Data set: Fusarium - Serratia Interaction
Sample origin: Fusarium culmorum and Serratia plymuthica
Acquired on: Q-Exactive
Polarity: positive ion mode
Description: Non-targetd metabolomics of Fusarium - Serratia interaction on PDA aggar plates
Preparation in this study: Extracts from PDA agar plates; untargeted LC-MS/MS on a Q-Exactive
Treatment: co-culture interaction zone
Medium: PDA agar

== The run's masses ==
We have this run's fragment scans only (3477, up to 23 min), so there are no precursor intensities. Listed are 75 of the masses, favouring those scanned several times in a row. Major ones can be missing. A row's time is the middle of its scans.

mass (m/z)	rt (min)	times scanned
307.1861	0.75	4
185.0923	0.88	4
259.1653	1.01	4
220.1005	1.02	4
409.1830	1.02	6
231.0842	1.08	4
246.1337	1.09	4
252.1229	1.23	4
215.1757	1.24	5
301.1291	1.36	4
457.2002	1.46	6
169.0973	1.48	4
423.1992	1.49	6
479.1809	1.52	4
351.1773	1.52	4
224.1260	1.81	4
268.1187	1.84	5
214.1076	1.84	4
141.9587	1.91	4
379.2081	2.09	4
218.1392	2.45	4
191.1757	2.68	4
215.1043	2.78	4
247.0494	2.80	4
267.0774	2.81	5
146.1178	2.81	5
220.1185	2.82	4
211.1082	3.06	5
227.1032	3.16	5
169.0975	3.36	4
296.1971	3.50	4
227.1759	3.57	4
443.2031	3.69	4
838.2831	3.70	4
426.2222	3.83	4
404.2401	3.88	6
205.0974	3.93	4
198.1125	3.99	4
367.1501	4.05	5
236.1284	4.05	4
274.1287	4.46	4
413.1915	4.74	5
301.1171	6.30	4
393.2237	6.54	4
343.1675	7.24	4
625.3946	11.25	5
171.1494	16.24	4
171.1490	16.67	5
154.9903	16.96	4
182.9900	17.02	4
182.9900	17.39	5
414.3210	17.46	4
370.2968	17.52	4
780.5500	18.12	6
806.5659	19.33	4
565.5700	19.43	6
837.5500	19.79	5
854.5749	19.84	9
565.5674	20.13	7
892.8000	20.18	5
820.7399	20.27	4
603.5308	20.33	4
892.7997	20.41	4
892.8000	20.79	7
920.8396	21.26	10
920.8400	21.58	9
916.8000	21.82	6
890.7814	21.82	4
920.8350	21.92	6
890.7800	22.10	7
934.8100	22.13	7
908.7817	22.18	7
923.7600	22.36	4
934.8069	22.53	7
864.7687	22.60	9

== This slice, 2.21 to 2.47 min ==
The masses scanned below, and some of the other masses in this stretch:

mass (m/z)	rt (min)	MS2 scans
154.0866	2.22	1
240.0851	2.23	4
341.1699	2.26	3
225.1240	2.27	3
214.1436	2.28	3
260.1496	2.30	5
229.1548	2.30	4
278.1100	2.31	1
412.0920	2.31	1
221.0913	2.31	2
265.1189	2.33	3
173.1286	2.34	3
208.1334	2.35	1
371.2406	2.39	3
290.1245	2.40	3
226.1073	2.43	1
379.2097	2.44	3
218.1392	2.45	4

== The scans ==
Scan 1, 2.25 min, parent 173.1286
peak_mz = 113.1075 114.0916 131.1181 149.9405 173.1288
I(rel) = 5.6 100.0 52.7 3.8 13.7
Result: Composition C8H17N2O2+; not identified further.
Peak formulas, by exact mass: 113.1075 C6H13N2+ (loss of C2H4O2) | 114.0916 C6H12NO+ (loss of C2H5NO) | 131.1181 C6H15N2O+ (loss of C2H2O) | 173.1288 precursor

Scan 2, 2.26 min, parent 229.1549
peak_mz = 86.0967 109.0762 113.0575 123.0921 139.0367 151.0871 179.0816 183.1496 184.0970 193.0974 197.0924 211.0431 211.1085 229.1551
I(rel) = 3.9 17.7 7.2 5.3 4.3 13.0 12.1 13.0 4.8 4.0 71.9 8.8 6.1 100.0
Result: Ion formula probably C11H21N2O3+.

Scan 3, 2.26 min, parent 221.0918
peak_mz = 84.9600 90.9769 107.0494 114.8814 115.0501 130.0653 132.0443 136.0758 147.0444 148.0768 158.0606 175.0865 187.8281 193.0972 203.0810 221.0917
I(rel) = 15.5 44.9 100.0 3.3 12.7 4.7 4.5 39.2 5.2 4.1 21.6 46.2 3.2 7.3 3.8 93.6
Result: Ion formula probably C11H13N2O3+. This spectrum alone may not be enough to confirm it.
Candidates for C11H12N2O3 [M+H]+, with the chance of each: O=C1CNC(=O)C(Cc2ccc(O)cc2)N1, p=44% | something else, p=56%
Peak formulas, by exact mass: 107.0494 C7H7O+ | 115.0501 C4H7N2O2+ | 130.0653 C9H8N+ (loss of C2H5NO3) | 132.0443 C8H6NO+ (loss of C3H7NO2) | 136.0758 C8H10NO+ (loss of C3H3NO2) | 147.0444 C9H7O2+ (loss of C2H6N2O) | 148.0768 C9H10NO+ (loss of C2H3NO2) | 158.0606 C10H8NO+ (loss of CH5NO2) | 175.0865 C10H11N2O+ (loss of CH2O2) | 193.0972 C10H13N2O2+ (loss of CO) | 221.0917 precursor

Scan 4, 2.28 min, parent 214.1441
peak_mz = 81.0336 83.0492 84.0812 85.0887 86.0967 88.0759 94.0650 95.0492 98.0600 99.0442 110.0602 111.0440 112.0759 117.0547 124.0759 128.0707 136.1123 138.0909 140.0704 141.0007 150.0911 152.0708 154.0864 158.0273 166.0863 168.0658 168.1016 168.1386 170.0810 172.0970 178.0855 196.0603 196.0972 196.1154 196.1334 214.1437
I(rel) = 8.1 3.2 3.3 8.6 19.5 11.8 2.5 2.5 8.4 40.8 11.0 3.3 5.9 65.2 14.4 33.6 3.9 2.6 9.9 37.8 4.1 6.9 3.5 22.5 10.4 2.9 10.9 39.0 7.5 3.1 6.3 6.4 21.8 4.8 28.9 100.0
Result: Composition C11H20NO3+; not identified further.
Peak formulas, by exact mass: 81.0336 C5H5O+ | 83.0492 C5H7O+ | 84.0812 C5H10N+ | 86.0967 C5H12N+ | 88.0759 C4H10NO+ | 98.0600 C5H8NO+ | 99.0442 C5H7O2+ | 110.0602 C6H8NO+ | 111.0440 C6H7O2+ | 112.0759 C6H10NO+ | 117.0547 C5H9O3+ (loss of C6H11N) | 124.0759 C7H10NO+ (loss of C4H10O2) | 128.0707 C6H10NO2+ (loss of C5H10O) | 136.1123 C9H14N+ (loss of C2H6O3) | 138.0909 C8H12NO+ (loss of C3H8O2) | 140.0704 C7H10NO2+ (loss of C4H10O) | 150.0911 C9H12NO+ | 152.0708 C8H10NO2+ | 154.0864 C8H12NO2+ (loss of C3H8O) | 166.0863 C9H12NO2+ | 168.1016 C9H14NO2+ (loss of C2H6O) | 168.1386 C10H18NO+ (loss of CH2O2) | 170.0810 C8H12NO3+ (loss of C3H8) | 172.0970 C8H14NO3+ (loss of C3H6) | 196.1334 C11H18NO2+ (loss of H2O) | 214.1437 precursor

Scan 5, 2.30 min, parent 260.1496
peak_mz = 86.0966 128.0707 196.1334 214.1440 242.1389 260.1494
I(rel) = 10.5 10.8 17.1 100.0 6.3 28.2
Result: Ion C12H22NO5+, likely [M+H]+ of C12H21NO5; structure open.
Peak formulas, by exact mass: 86.0966 C5H12N+ | 128.0707 C6H10NO2+ | 196.1334 C11H18NO2+ (loss of CH2O2 + H2O) | 214.1440 C11H20NO3+ (loss of CH2O2) | 242.1389 C12H20NO4+ (loss of H2O) | 260.1494 precursor

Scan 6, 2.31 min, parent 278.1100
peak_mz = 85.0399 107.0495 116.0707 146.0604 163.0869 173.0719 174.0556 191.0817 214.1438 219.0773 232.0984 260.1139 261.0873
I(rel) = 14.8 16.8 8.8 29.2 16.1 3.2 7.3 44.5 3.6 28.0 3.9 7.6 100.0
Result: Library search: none. No formula scored well. Small ions: 116.0707 C5H10NO2+, 107.0495 C7H7O+, 85.0399 C3H5N2O+.

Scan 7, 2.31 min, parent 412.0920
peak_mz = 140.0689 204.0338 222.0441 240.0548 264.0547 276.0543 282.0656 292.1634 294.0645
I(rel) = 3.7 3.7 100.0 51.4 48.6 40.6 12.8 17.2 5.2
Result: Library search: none. No formula scored well.

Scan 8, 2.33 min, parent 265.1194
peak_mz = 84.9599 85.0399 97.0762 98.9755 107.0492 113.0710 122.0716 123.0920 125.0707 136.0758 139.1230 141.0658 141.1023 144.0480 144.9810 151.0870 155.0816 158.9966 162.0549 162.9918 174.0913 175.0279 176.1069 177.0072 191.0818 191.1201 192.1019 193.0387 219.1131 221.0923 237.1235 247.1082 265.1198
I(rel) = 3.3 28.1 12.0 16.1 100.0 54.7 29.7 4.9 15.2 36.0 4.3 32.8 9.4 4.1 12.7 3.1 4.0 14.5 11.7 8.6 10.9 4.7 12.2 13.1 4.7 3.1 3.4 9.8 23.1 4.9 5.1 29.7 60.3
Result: Tentatively CC(O)C1NC(=O)C(Cc2ccc(O)cc2)NC1=O or a related isomer (C13H16N2O4, [M+H]+).
Candidates for C13H16N2O4 [M+H]+, with the chance of each: CC(O)C1NC(=O)C(Cc2ccc(O)cc2)NC1=O, p=41% | something else, p=59%
Peak formulas, by exact mass: 85.0399 C3H5N2O+ | 97.0762 C5H9N2+ | 107.0492 C7H7O+ | 113.0710 C5H9N2O+ | 123.0920 C7H11N2+ | 125.0707 C6H9N2O+ | 136.0758 C8H10NO+ | 141.0658 C6H9N2O2+ | 141.1023 C7H13N2O+ | 155.0816 C7H11N2O2+ | 162.0549 C9H8NO2+ | 174.0913 C11H12NO+ (loss of C2H5NO3) | 176.1069 C11H14NO+ (loss of C2H3NO3) | 191.0818 C10H11N2O2+ (loss of C3H6O2) | 219.1131 C12H15N2O2+ (loss of CH2O2) | 221.0923 C11H13N2O3+ (loss of C2H4O) | 237.1235 C12H17N2O3+ (loss of CO) | 247.1082 C13H15N2O3+ (loss of H2O) | 265.1198 precursor

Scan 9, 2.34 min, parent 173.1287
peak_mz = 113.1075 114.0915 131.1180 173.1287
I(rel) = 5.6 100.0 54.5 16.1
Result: Composition C8H17N2O2+; not identified further.
Peak formulas, by exact mass: 113.1075 C6H13N2+ (loss of C2H4O2) | 114.0915 C6H12NO+ (loss of C2H5NO) | 131.1180 C6H15N2O+ (loss of C2H2O) | 173.1287 precursor

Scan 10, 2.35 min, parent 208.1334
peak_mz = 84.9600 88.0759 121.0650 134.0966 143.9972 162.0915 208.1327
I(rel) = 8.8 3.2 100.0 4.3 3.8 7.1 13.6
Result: Composition C12H18NO2+; not identified further.
Peak formulas, by exact mass: 121.0650 C8H9O+ (loss of C4H9NO) | 134.0966 C9H12N+ (loss of C3H6O2) | 162.0915 C10H12NO+ (loss of C2H6O) | 208.1327 precursor

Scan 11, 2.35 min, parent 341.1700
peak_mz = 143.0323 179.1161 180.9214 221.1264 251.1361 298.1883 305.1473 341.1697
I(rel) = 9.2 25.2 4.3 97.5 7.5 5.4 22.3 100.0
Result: Composition C14H26N2NaO6+; not identified further. Another ion of the same compound would help confirm this.
Peak formulas, by exact mass: 143.0323 C4H8NaO4+ | 179.1161 C8H16N2NaO+ | 221.1264 C10H18N2NaO2+ | 251.1361 C11H20N2NaO3+ (loss of C3H6O3) | 341.1697 precursor

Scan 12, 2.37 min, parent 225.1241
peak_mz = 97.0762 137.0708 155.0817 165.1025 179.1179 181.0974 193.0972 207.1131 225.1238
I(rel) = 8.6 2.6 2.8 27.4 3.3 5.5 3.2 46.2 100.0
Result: Ion C11H17N2O3+, likely [M+H]+ of C11H16N2O3; structure open.
Peak formulas, by exact mass: 97.0762 C5H9N2+ | 137.0708 C7H9N2O+ (loss of C4H8O2) | 155.0817 C7H11N2O2+ (loss of C4H6O) | 165.1025 C9H13N2O+ (loss of C2H4O2) | 179.1179 C10H15N2O+ (loss of CH2O2) | 181.0974 C9H13N2O2+ (loss of C2H4O) | 193.0972 C10H13N2O2+ (loss of CH4O) | 207.1131 C11H15N2O2+ (loss of H2O) | 225.1238 precursor

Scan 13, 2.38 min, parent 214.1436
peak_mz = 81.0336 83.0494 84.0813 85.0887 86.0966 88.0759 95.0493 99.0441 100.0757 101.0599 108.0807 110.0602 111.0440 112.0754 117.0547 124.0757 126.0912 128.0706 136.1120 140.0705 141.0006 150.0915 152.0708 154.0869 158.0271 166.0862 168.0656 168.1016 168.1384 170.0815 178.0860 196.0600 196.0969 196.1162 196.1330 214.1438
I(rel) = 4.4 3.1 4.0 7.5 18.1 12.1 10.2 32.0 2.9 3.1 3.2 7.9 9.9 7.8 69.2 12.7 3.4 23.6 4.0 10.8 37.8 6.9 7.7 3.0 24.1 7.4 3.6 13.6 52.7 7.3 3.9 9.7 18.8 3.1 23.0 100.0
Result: Ion C11H20NO3+, likely [M+H]+ of C11H19NO3; structure open.
Peak formulas, by exact mass: 81.0336 C5H5O+ | 83.0494 C5H7O+ | 84.0813 C5H10N+ | 86.0966 C5H12N+ | 88.0759 C4H10NO+ | 95.0493 C6H7O+ | 99.0441 C5H7O2+ | 100.0757 C5H10NO+ | 101.0599 C5H9O2+ | 108.0807 C7H10N+ | 110.0602 C6H8NO+ | 111.0440 C6H7O2+ | 112.0754 C6H10NO+ | 117.0547 C5H9O3+ (loss of C6H11N) | 124.0757 C7H10NO+ (loss of C4H10O2) | 126.0912 C7H12NO+ (loss of C4H8O2) | 128.0706 C6H10NO2+ (loss of C5H10O) | 136.1120 C9H14N+ (loss of C2H6O3) | 140.0705 C7H10NO2+ (loss of C4H10O) | 150.0915 C9H12NO+ | 152.0708 C8H10NO2+ | 154.0869 C8H12NO2+ (loss of C3H8O) | 166.0862 C9H12NO2+ | 168.1016 C9H14NO2+ (loss of C2H6O) | 168.1384 C10H18NO+ (loss of CH2O2) | 170.0815 C8H12NO3+ (loss of C3H8) | 196.1330 C11H18NO2+ (loss of H2O) | 214.1438 precursor

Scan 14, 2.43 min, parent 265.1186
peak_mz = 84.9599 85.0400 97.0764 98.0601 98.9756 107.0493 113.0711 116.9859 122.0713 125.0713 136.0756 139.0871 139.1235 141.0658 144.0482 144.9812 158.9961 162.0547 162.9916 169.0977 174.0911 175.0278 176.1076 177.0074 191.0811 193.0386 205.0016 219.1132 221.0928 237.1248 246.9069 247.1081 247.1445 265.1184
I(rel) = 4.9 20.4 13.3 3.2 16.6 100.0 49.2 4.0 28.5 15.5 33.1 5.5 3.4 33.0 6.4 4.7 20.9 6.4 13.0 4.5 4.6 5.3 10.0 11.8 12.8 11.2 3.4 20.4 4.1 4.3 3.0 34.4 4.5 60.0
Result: Tentatively CC(O)C1NC(=O)C(Cc2ccc(O)cc2)NC1=O or a related isomer (C13H16N2O4, [M+H]+).
Peak formulas, by exact mass: 85.0400 C3H5N2O+ | 97.0764 C5H9N2+ | 107.0493 C7H7O+ | 113.0711 C5H9N2O+ | 125.0713 C6H9N2O+ | 136.0756 C8H10NO+ | 139.0871 C7H11N2O+ | 141.0658 C6H9N2O2+ | 162.0547 C9H8NO2+ | 169.0977 C8H13N2O2+ (loss of C5H4O2) | 174.0911 C11H12NO+ (loss of C2H5NO3) | 176.1076 C11H14NO+ (loss of C2H3NO3) | 191.0811 C10H11N2O2+ (loss of C3H6O2) | 219.1132 C12H15N2O2+ (loss of CH2O2) | 221.0928 C11H13N2O3+ (loss of C2H4O) | 237.1248 C12H17N2O3+ (loss of CO) | 247.1081 C13H15N2O3+ (loss of H2O) | 265.1184 precursor

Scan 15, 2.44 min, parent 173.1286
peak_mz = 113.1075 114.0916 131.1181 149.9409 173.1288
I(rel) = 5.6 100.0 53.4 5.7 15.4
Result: Likely N-(4-acetamidobutyl)acetamide, CC(=O)NCCCCNC(C)=O (C8H16N2O2, [M+H]+).
Candidates for C8H16N2O2 [M+H]+, with the chance of each: N-(4-acetamidobutyl)acetamide, CC(=O)NCCCCNC(C)=O, p=77% | something else, p=23%
Peak formulas, by exact mass: 113.1075 C6H13N2+ (loss of C2H4O2) | 114.0916 C6H12NO+ (*CCCCNC(C)=O) | 131.1181 C6H15N2O+ (loss of C2H2O) | 173.1288 precursor

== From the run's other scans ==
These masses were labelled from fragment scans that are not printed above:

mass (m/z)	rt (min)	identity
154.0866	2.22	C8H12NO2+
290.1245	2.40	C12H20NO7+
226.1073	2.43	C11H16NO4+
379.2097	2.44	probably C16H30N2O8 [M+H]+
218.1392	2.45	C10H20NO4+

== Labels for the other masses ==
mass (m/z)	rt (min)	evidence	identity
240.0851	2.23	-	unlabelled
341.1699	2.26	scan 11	probably C14H26N2NaO6+
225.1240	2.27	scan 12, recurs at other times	probably C11H16N2O3 [M+H]+ (perhaps background, or a peak's tail)
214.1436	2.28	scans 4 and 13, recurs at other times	probably C11H19NO3 [M+H]+ (perhaps background, or a peak's tail)
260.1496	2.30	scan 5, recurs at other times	probably C12H21NO5 [M+H]+ (perhaps background, or a peak's tail)
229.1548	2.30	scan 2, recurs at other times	tentatively C11H21N2O3+ (perhaps background, or a peak's tail)
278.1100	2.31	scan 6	unlabelled
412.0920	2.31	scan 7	unlabelled
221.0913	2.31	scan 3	tentatively C11H13N2O3+
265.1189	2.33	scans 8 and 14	tentatively CC(O)C1NC(=O)C(Cc2ccc(O)cc2)NC1=O or an isomer, C13H16N2O4 [M+H]+
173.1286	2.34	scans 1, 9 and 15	likely N-(4-acetamidobutyl)acetamide, C8H16N2O2 [M+H]+
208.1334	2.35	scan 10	C12H18NO2+
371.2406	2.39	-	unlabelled